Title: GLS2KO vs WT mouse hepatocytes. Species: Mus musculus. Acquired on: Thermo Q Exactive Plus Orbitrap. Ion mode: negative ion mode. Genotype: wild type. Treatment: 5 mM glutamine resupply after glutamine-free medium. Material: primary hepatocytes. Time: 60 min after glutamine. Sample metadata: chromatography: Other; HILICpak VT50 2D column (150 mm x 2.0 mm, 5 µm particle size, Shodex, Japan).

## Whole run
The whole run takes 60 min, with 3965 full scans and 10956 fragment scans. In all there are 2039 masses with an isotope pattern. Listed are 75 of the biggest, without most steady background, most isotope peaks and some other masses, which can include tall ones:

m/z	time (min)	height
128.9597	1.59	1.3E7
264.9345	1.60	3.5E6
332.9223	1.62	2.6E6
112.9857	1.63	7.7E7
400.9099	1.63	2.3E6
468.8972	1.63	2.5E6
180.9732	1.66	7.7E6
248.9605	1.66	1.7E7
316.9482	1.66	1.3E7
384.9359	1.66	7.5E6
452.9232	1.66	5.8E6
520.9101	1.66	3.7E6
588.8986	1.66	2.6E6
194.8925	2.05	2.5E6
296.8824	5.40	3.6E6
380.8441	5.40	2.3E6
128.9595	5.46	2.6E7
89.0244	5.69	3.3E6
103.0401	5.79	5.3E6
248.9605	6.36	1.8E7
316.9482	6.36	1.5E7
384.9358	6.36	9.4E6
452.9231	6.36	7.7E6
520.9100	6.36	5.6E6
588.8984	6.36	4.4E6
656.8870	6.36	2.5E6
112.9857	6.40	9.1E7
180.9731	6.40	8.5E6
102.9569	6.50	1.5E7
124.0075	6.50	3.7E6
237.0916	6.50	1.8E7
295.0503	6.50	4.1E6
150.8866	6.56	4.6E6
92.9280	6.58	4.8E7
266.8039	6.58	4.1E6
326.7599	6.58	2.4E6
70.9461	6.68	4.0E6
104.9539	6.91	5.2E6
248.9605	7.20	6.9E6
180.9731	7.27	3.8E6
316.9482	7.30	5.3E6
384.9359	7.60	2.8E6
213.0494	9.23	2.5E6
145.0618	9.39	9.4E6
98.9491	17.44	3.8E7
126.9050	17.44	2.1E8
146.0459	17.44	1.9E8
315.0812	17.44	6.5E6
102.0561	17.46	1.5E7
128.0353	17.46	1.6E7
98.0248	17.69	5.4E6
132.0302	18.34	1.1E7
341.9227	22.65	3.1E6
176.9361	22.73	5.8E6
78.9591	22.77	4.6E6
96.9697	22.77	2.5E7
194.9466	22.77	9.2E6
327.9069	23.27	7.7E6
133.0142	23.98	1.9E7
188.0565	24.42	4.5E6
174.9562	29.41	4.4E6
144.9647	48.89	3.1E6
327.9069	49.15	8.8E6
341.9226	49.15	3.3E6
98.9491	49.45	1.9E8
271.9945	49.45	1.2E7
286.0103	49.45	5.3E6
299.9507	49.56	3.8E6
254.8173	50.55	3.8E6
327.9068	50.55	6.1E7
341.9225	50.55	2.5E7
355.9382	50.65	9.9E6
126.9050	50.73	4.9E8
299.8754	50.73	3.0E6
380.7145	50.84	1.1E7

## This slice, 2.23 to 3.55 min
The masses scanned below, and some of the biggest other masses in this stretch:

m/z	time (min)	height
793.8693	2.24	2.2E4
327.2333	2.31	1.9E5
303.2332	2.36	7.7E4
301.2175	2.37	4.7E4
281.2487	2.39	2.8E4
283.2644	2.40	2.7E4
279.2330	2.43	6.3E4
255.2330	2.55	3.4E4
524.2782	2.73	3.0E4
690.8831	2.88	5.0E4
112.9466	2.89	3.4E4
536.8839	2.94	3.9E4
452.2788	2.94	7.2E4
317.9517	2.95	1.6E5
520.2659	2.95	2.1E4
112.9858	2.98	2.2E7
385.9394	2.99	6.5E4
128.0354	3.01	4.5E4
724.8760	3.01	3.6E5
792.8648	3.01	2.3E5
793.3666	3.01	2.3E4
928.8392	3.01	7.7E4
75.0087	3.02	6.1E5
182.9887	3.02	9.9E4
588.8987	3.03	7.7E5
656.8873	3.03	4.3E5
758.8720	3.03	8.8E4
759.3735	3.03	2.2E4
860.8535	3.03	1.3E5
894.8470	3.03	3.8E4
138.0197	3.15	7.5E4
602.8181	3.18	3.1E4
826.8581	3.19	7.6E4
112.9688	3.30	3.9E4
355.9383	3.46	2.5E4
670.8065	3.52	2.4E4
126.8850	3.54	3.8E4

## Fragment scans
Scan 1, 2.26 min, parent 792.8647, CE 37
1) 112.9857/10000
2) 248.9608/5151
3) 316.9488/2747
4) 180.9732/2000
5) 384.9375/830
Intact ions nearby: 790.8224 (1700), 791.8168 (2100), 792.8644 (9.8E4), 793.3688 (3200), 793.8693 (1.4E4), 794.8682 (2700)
Probably not a sample metabolite as such: salt cluster ion, C12H8O20F6Na9-.

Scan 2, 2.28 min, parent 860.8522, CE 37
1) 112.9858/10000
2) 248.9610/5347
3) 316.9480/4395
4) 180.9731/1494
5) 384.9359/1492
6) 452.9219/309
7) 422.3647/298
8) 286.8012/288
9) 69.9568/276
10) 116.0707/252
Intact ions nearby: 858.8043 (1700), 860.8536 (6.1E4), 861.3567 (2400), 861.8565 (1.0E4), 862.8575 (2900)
Probably not a sample metabolite as such: salt cluster ion, C13H9O22F6Na10-.

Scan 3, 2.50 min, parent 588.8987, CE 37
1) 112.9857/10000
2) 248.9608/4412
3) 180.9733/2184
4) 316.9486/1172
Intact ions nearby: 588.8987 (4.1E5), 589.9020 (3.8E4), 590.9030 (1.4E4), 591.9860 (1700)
Likely inorganic or metal-containing ion.

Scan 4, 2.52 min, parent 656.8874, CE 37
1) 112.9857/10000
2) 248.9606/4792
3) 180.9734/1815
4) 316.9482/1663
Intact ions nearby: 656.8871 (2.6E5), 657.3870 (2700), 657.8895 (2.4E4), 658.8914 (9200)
Likely inorganic or metal-containing ion.

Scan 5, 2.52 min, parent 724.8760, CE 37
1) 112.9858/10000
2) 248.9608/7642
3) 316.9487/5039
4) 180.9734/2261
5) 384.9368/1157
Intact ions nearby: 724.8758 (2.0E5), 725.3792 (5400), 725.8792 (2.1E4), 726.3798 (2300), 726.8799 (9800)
Probably not a sample metabolite as such: salt cluster ion, C11H7O18F6Na8-.

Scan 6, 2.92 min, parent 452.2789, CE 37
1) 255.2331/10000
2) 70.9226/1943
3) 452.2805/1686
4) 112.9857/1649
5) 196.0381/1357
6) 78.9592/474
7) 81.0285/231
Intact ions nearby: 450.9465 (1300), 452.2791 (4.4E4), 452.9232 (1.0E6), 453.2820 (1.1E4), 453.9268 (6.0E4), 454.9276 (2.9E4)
Level 3: LPE 16:0 | C21H44NO7P | [M-H]-.
Fragment ions:
452.2805 C21H43NO7P- (precursor)
255.2331 C16H31O2- (loss of C5H12NO5P)
196.0381 C5H11NO5P-
78.9592 O3P-

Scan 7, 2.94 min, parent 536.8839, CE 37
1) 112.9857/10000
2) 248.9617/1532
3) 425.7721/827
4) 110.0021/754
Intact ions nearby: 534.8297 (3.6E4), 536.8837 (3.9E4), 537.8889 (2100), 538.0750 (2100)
Probably not a sample metabolite as such: salt cluster ion, C8H8O16Na6K-.

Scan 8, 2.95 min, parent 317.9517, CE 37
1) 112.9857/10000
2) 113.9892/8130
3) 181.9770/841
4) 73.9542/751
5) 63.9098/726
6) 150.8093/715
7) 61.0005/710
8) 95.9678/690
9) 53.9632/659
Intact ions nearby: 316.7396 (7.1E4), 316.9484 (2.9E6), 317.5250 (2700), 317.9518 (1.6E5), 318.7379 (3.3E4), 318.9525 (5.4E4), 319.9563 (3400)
Likely inorganic or metal-containing ion.

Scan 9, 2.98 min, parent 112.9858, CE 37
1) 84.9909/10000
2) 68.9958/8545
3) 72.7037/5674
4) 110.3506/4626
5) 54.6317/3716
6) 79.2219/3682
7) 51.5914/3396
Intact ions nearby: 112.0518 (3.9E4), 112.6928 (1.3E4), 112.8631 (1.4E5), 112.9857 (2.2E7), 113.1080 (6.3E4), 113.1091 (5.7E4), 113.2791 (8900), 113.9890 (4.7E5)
Ion formula probably C2F3O2-. May be an in-source fragment.

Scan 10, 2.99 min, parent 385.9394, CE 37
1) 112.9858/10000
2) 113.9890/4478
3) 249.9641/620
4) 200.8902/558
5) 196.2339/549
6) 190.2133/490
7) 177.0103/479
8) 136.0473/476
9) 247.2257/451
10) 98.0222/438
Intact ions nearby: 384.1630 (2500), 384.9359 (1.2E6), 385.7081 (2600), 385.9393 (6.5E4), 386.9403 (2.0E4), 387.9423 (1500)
Likely inorganic or metal-containing ion.

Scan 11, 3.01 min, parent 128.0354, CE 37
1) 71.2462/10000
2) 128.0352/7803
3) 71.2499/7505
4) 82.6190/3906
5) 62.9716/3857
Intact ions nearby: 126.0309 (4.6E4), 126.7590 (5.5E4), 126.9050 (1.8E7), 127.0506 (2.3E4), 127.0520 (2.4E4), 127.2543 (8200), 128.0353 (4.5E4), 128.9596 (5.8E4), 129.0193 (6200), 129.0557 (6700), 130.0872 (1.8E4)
Ion formula probably C5H6NO3-. Another ion of the same compound would help confirm this. Much of the strong signal is not assigned to this ion.

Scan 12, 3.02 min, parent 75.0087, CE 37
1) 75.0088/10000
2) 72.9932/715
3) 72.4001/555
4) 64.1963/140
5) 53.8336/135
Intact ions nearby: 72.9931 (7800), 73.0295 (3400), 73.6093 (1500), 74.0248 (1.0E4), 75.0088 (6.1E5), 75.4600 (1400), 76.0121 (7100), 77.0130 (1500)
Ion formula C2H3O3-; adduct and structure open. A better scan would help confirm this.

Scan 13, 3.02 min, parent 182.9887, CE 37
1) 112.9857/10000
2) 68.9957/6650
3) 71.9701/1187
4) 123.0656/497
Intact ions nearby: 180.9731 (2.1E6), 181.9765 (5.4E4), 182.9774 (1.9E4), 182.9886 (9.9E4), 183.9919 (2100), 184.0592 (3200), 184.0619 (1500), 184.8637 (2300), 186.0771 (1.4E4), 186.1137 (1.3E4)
Ion formula C3HF6O2-; adduct and structure open.
Fragment ions:
112.9857 C2F3O2- (loss of CHF3)
68.9957 CF3- (loss of C2HF3O2)

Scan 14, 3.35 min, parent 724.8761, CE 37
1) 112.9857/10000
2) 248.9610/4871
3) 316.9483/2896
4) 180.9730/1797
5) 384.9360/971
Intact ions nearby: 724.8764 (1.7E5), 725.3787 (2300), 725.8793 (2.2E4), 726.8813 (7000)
Probably not a sample metabolite as such: salt cluster ion, C11H7O18F6Na8-.

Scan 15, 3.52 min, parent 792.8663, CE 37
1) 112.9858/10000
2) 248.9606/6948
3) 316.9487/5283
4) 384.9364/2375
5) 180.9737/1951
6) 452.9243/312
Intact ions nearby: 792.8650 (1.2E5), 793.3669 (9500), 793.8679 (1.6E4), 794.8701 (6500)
Probably not a sample metabolite as such: salt cluster ion, C12H8O20F6Na9-.

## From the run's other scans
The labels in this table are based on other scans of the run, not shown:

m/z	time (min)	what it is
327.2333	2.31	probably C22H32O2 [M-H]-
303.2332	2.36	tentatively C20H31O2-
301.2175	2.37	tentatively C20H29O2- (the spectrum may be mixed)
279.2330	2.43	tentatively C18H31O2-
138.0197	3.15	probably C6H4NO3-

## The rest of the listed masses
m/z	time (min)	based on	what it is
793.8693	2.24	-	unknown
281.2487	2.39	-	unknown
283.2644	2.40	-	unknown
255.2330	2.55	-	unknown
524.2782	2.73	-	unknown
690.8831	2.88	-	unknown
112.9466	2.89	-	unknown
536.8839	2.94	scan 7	probably a salt cluster ion
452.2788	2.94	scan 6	LPE 16:0, C21H44NO7P [M-H]-
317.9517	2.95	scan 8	probably an inorganic or metal-containing ion
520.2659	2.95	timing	probably [M-H+HCOONa]- of the molecule that gives 452.2788 (LPE 16:0)
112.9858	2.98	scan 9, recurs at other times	tentatively C2F3O2- (perhaps background, or a peak's tail)
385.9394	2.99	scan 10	probably an inorganic or metal-containing ion
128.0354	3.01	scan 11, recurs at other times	tentatively C5H6NO3- (the spectrum may be mixed) (perhaps background, or a peak's tail)
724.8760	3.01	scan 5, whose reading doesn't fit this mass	unknown
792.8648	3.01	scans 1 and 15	probably a salt cluster ion
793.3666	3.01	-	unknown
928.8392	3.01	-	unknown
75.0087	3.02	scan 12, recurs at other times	probably C2H3O3- (perhaps background, or a peak's tail)
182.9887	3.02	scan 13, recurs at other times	C3HF6O2- (perhaps background, or a peak's tail)
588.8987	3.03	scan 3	probably an inorganic or metal-containing ion
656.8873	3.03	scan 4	probably an inorganic or metal-containing ion
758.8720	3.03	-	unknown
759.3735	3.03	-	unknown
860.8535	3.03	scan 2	probably a salt cluster ion
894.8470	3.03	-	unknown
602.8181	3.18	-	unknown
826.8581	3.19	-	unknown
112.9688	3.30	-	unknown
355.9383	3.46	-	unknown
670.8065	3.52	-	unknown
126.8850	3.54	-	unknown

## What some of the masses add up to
- At 2.94 min, 2 masses probably come from one molecule, LPE 16:0 (C21H44NO7P): 452.2788 [M-H]- and 520.2659 [M-H+HCOONa]-.